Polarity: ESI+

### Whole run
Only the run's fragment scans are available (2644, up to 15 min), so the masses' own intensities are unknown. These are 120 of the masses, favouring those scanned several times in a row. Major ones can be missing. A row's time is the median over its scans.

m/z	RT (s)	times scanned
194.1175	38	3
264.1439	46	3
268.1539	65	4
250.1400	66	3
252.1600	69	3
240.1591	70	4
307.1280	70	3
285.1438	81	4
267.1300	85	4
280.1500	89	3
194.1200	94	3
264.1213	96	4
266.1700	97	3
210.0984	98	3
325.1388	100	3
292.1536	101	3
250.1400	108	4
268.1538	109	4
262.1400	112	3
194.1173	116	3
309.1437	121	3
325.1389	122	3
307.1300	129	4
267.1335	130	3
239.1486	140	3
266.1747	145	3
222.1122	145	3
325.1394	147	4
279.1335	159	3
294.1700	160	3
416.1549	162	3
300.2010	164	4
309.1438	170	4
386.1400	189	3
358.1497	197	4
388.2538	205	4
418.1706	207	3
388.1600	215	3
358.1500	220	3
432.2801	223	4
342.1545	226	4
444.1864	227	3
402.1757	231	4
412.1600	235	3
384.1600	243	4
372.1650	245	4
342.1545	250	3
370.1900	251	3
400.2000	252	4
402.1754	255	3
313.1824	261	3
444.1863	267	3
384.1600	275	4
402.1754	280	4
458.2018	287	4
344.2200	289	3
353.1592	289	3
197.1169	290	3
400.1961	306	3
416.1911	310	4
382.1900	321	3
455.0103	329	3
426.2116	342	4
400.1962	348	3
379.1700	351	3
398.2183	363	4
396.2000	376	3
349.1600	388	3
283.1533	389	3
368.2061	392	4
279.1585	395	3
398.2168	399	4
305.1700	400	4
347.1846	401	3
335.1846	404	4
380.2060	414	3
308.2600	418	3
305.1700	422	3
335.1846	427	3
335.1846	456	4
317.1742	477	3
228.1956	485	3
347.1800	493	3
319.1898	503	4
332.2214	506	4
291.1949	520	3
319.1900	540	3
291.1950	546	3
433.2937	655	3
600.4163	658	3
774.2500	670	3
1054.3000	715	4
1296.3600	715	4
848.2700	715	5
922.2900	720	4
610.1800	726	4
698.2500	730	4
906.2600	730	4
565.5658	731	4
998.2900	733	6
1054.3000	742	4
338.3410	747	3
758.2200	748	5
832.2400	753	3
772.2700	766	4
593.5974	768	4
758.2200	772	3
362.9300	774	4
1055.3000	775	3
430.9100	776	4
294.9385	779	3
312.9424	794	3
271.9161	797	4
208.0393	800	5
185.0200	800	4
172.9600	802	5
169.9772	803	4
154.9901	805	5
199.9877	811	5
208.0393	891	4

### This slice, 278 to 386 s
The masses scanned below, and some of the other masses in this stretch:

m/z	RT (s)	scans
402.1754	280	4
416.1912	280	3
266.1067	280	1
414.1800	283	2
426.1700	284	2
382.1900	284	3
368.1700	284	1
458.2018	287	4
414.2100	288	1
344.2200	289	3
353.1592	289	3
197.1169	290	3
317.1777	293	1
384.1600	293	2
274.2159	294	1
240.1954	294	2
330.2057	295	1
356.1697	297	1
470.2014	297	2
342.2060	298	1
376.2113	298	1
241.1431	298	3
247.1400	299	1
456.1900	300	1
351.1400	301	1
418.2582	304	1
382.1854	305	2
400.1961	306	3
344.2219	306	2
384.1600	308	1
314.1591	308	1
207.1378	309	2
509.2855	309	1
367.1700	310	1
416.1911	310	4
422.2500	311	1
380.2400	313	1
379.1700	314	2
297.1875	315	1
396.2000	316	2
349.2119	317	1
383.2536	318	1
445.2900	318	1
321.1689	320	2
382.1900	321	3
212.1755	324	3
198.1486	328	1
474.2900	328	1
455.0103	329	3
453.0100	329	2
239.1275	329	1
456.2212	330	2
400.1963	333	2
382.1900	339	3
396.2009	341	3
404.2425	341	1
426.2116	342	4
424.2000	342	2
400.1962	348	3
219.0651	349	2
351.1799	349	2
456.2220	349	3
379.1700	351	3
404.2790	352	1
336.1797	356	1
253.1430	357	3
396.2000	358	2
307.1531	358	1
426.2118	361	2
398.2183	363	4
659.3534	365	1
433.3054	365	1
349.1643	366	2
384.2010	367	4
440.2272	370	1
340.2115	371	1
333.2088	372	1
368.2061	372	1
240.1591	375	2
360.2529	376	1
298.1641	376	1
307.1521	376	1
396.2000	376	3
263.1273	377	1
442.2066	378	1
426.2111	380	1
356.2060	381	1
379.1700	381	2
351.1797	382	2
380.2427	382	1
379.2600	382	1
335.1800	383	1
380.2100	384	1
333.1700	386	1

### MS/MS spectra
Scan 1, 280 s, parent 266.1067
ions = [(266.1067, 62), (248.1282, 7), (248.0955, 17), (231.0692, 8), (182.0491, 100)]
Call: Likely CSc1nc(NCC=C(C)CO)c2[nH]cnc2n1 (C11H15N5OS, [M+H]+).
Structure candidates for C11H15N5OS [M+H]+, most likely first: CSc1nc(NCC=C(C)CO)c2[nH]cnc2n1, p=79%; something else, p=21%
Assigned peaks: 182.0491 C6H8N5S+ (*Nc1nc(SC)nc2nc[nH]c12); 231.0692 C11H11N4S+; 248.0955 C11H14N5S+; 266.1067 precursor

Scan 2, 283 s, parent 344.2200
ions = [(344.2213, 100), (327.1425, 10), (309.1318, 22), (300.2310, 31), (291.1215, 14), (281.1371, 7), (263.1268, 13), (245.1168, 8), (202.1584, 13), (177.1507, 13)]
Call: The ion is C21H30NO3+.

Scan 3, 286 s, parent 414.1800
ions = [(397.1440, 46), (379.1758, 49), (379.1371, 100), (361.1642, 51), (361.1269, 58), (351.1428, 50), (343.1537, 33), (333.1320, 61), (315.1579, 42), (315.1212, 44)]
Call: Reads as metal adduct ion.

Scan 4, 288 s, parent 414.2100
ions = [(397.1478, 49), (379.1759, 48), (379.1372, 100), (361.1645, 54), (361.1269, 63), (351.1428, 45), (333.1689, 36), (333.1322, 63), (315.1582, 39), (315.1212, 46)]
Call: Ion C20H32NO8+, likely [M+NH4]+ of C20H28O8; structure open.
Assigned peaks: 315.1212 C18H19O5+; 315.1582 C19H23O4+; 333.1322 C18H21O6+; 333.1689 C19H25O5+; 351.1428 C18H23O7+; 361.1645 C20H25O6+; 379.1759 C20H27O7+

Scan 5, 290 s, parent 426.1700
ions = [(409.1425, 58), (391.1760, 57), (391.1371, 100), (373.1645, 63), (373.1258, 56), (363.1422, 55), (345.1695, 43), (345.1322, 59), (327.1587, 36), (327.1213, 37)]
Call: Neutral losses: NH3 to 409.1425.

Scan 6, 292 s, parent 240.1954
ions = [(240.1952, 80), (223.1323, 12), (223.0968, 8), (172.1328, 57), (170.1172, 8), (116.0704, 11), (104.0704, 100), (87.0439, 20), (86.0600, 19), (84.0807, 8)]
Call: Ion C14H26NO2+, likely [M+H]+ of C14H25NO2; structure open.
Structure candidates for C14H25NO2 [M+H]+, most likely first: CC(C)=CCN(CC=C(C)C)CCCC(=O)O (in silico), p=11%; something else, p=89%
Assigned peaks: 84.0807 C5H10N+; 86.0600 C4H8NO+; 87.0439 C4H7O2+; 104.0704 C4H10NO2+; 116.0704 C5H10NO2+; 170.1172 C9H16NO2+; 172.1328 C9H18NO2+; 240.1952 precursor

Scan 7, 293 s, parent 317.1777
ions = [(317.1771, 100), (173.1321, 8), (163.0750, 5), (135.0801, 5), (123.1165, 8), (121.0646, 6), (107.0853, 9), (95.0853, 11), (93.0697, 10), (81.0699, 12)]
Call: Formula candidates: C16H29O4S+, score 0.65. The first would be C16H28O4S as [M+H]+. Assuming C16H29O4S+: fragment formulas: 173.1321 C13H17+, 163.0750 C10H11O2+, 135.0801 C9H11O+, 123.1165 C9H15+, 121.0646 C8H9O+, 107.0853 C8H11+, 95.0853 C7H11+, 93.0697 C7H9+, 81.0699 C6H9+.

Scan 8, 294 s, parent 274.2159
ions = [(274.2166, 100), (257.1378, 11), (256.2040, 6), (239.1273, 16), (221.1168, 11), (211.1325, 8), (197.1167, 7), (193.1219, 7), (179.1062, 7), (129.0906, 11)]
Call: Neutral losses: H2O to 256.2040.

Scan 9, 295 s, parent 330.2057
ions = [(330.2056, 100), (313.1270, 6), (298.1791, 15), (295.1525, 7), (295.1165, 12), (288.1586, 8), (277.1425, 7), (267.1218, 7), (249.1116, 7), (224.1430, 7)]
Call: Tentative composition C20H28NO3+.
Assigned peaks: 224.1430 C16H18N+; 288.1586 C17H22NO3+; 298.1791 C19H24NO2+; 330.2056 precursor

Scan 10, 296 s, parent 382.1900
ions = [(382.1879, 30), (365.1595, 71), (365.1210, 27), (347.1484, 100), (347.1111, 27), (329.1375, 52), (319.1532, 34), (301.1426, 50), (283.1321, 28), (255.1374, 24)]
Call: Reads as metal adduct ion.

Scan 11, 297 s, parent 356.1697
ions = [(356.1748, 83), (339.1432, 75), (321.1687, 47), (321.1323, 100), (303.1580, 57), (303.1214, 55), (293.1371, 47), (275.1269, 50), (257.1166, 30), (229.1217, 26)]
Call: Neutral losses: NH3 to 339.1432, H2O + NH3 to 321.1323.

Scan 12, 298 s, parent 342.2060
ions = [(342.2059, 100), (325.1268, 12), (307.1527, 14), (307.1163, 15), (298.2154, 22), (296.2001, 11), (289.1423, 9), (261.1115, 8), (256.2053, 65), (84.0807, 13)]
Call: Tentative composition C21H28NO3+.
Assigned peaks: 84.0807 C5H10N+; 256.2053 C18H26N+; 296.2001 C20H26NO+; 298.2154 C20H28NO+; 342.2059 precursor

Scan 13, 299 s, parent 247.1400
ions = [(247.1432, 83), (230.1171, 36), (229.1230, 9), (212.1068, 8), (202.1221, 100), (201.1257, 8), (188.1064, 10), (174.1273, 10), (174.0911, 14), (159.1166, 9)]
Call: Small ions: 174.1273 C12H16N+.

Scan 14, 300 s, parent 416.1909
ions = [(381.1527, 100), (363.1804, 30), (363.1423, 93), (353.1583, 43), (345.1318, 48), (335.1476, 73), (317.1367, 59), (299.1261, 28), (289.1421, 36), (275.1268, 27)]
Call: Ion C19H30NO9+, likely [M+NH4]+ of C19H26O9; structure open.
Assigned peaks: 275.1268 C16H19O4+; 289.1421 C17H21O4+; 299.1261 C18H19O4+; 317.1367 C18H21O5+; 335.1476 C18H23O6+; 345.1318 C19H21O6+; 353.1583 C18H25O7+; 363.1423 C19H23O7+; 381.1527 C19H25O8+

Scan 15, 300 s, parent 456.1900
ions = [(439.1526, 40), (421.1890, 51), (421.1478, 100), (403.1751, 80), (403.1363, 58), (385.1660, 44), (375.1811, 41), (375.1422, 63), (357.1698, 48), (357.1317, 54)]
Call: Not annotated.

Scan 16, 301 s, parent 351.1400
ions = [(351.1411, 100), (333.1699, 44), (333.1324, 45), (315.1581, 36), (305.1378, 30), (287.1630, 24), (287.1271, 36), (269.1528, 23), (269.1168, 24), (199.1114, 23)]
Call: Tentative composition C16H24NaO7+. Another ion of the same compound would help confirm this.
Assigned peaks: 199.1114 C14H15O+; 351.1411 precursor

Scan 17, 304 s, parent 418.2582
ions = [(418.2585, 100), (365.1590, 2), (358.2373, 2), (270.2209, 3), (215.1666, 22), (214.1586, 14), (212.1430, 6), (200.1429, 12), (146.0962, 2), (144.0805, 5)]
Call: Ion C24H36NO5+, likely [M+H]+ of C24H35NO5; structure open.
Assigned peaks: 144.0805 C10H10N+; 146.0962 C10H12N+; 200.1429 C14H18N+; 212.1430 C15H18N+; 214.1586 C15H20N+; 215.1666 C15H21N+•; 270.2209 C19H28N+; 358.2373 C22H32NO3+; 418.2585 precursor

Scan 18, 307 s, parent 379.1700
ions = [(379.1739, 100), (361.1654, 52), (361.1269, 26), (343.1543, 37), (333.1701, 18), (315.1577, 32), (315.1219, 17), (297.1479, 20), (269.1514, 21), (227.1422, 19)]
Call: Likely calcium adduct ion: CaC15H33NO5S+.

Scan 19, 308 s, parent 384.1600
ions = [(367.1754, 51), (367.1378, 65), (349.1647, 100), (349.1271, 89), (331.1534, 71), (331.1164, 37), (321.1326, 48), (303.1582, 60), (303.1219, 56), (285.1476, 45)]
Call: Likely calcium adduct ion: CaC13H32N2O6S+.

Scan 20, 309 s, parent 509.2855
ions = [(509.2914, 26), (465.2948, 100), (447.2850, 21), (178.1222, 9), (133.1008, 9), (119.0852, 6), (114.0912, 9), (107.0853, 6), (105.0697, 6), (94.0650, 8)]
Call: Tentative composition C26H41N2O8+.
Assigned peaks: 94.0650 C6H8N+; 105.0697 C8H9+; 107.0853 C8H11+; 114.0912 C6H12NO+; 119.0852 C9H11+; 178.1222 C11H16NO+; 447.2850 C25H39N2O5+; 465.2948 C25H41N2O6+

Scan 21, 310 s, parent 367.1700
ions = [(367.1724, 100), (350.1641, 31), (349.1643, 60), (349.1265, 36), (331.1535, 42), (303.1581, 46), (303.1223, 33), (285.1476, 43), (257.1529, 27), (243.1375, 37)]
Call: Likely calcium adduct ion: CaC14H33NO5S+.

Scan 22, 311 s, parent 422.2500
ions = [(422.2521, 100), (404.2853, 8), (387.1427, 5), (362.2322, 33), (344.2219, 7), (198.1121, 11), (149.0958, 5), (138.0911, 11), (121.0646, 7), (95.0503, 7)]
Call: Small ions: 149.0958 C10H13O+, 138.0911 C8H12NO+, 121.0646 C8H9O+.

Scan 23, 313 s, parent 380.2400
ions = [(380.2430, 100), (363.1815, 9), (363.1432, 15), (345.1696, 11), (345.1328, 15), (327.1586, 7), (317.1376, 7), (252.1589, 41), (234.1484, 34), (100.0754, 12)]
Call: Tentative composition C21H34NO5+.
Assigned peaks: 100.0754 C5H10NO+; 234.1484 C14H20NO2+; 252.1589 C14H22NO3+; 380.2430 precursor

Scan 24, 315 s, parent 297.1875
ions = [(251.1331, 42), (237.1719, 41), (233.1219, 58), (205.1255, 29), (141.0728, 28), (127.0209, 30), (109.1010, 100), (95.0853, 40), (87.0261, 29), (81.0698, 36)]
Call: Small ions: 109.1010 C8H13+, 95.0853 C7H11+, 81.0698 C6H9+.

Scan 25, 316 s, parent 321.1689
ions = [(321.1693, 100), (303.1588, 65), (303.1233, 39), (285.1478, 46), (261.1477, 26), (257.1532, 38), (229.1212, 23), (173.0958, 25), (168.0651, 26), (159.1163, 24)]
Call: Ion C18H25O5+, likely [M+H]+ of C18H24O5; structure open.
Assigned peaks: 159.1163 C12H15+; 173.0958 C12H13O+; 229.1212 C15H17O2+; 257.1532 C17H21O2+; 261.1477 C16H21O3+; 285.1478 C18H21O3+; 303.1588 C18H23O4+; 321.1693 precursor

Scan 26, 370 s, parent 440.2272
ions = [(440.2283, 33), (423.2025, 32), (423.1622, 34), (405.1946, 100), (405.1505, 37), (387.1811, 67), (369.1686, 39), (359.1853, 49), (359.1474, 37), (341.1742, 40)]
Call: The ion is C22H34NO8+. A better scan would help confirm this.
Assigned peaks: 341.1742 C21H25O4+; 359.1474 C20H23O6+; 359.1853 C21H27O5+; 369.1686 C22H25O5+; 387.1811 C22H27O6+; 423.2025 C22H31O8+; 440.2283 precursor

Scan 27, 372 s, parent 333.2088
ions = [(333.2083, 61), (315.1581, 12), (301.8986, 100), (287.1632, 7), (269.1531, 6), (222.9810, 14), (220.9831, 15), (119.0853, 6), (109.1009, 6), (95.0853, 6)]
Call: Small ions: 119.0853 C9H11+, 109.1009 C8H13+, 95.0853 C7H11+.

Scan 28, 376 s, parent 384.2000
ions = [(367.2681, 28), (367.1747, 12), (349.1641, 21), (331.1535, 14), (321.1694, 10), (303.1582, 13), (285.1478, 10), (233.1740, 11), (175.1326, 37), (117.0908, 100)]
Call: Ion C19H30NO7+, likely [M+NH4]+ of C19H26O7; structure open.
Assigned peaks: 117.0908 C6H13O2+; 175.1326 C9H19O3+; 233.1740 C12H25O4+; 285.1478 C18H21O3+; 303.1582 C18H23O4+; 321.1694 C18H25O5+; 331.1535 C19H23O5+; 349.1641 C19H25O6+; 367.1747 C19H27O7+

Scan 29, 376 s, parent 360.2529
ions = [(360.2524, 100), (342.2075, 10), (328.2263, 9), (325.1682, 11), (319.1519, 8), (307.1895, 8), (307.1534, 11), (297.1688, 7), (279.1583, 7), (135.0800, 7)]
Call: Ion C22H34NO3+, likely [M+H]+ of C22H33NO3; structure open.
Assigned peaks: 135.0800 C9H11O+; 328.2263 C21H30NO2+; 360.2524 precursor

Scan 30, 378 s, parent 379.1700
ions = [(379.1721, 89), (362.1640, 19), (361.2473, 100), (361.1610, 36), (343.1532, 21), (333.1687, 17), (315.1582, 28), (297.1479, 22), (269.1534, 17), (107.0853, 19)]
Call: Small ions: 107.0853 C8H11+.

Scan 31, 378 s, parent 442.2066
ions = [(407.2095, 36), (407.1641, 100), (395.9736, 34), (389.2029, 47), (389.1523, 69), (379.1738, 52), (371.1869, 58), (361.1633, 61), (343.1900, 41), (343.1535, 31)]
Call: The ion is C21H32NO9+.
Assigned peaks: 343.1535 C20H23O5+; 361.1633 C20H25O6+; 379.1738 C20H27O7+; 389.2029 C18H31NO8+•

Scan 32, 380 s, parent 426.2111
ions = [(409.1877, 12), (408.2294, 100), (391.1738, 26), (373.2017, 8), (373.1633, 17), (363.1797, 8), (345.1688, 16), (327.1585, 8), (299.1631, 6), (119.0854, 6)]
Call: Ion C21H32NO8+, likely [M+NH4]+ of C21H28O8; structure open. Some main peaks are unassigned, so the spectrum may be mixed.

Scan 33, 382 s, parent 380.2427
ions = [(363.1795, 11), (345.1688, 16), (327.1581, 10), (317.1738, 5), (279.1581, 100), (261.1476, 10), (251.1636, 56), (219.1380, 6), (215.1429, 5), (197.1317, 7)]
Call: Tentative composition C21H34NO5+. This spectrum alone may not be enough to confirm it.
Assigned peaks: 197.1317 C15H17+; 215.1429 C15H19O+; 219.1380 C14H19O2+; 251.1636 C15H23O3+; 261.1476 C16H21O3+; 279.1581 C16H23O4+; 317.1738 C19H25O4+

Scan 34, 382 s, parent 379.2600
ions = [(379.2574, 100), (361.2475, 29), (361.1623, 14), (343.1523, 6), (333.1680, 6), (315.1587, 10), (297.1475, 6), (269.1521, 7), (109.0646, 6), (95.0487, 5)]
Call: Tentative composition C21H35N2O4+.
Assigned peaks: 95.0487 C6H7O+; 109.0646 C7H9O+; 269.1521 C18H21O2+; 361.2475 C21H33N2O3+; 379.2574 precursor

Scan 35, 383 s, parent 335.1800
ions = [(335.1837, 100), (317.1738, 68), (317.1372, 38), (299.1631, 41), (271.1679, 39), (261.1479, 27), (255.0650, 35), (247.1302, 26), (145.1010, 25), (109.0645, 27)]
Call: Likely calcium adduct ion: CaC14H33NO3S+.

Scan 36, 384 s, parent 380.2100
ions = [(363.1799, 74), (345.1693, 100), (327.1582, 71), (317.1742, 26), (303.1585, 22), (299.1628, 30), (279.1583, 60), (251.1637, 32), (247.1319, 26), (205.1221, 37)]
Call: Unknown.

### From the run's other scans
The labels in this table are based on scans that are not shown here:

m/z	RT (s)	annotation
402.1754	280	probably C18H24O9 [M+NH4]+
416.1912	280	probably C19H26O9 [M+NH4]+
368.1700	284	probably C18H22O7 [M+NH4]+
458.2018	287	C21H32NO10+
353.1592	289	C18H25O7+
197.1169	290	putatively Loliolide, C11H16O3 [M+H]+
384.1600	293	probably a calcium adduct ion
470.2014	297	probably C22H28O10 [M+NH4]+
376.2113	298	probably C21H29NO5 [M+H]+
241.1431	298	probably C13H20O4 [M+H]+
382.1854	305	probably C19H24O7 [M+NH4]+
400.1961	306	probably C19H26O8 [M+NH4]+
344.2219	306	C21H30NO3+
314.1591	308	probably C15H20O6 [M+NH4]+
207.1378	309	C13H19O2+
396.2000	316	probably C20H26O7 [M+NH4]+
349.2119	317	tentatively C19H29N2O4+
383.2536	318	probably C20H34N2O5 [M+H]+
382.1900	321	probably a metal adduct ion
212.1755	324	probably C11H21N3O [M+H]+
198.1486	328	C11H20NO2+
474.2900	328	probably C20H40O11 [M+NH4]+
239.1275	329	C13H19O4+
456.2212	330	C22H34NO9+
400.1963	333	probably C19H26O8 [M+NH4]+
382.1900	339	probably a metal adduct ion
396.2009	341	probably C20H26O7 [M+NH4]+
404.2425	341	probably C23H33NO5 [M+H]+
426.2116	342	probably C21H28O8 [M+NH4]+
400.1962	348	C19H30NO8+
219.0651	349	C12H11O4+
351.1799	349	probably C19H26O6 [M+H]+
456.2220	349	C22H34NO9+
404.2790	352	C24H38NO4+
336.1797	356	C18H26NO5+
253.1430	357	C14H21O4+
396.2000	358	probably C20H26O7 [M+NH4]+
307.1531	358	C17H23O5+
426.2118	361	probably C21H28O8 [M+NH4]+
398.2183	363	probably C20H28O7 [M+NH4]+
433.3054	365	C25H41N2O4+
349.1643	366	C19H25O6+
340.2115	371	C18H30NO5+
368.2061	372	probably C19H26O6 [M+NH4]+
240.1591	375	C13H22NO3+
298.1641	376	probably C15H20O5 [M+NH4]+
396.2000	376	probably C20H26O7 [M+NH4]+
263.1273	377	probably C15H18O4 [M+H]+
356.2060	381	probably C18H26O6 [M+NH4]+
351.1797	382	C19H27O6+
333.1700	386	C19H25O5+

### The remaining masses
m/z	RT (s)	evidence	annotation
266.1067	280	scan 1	likely CSc1nc(NCC=C(C)CO)c2[nH]cnc2n1, C11H15N5OS [M+H]+
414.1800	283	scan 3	probably a metal adduct ion
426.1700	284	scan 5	not assigned
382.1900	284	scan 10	probably a metal adduct ion
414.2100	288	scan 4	probably C20H28O8 [M+NH4]+
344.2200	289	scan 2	probably C21H30NO3+
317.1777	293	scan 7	not assigned
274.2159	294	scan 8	not assigned
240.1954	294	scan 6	probably C14H25NO2 [M+H]+
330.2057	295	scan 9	tentatively C20H28NO3+
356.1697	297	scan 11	not assigned
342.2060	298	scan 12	tentatively C21H28NO3+
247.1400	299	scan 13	not assigned
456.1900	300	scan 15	not assigned
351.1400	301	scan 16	tentatively C16H24NaO7+
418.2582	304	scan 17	probably C24H35NO5 [M+H]+
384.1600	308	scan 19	probably a calcium adduct ion
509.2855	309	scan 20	tentatively C26H41N2O8+
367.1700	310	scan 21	probably a calcium adduct ion
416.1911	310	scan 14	probably C19H26O9 [M+NH4]+
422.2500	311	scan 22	not assigned
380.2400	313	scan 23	tentatively C21H34NO5+
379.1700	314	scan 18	probably a calcium adduct ion
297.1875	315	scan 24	not assigned
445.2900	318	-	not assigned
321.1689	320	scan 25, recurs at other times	probably C18H24O5 [M+H]+ (perhaps background, or a peak's tail)
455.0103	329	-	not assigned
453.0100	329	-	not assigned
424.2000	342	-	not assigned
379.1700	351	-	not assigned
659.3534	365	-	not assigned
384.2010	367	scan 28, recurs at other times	probably C19H26O7 [M+NH4]+ (perhaps background, or a peak's tail)
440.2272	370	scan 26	probably C22H34NO8+
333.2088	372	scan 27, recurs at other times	not assigned (perhaps background, or a peak's tail)
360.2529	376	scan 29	probably C22H33NO3 [M+H]+
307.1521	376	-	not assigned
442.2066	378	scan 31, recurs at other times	C21H32NO9+ (perhaps background, or a peak's tail)
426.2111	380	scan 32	probably C21H28O8 [M+NH4]+ (the spectrum may be mixed)
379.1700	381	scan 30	not assigned
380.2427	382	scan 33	tentatively C21H34NO5+
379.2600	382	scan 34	tentatively C21H35N2O4+
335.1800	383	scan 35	probably a calcium adduct ion
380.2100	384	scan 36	not assigned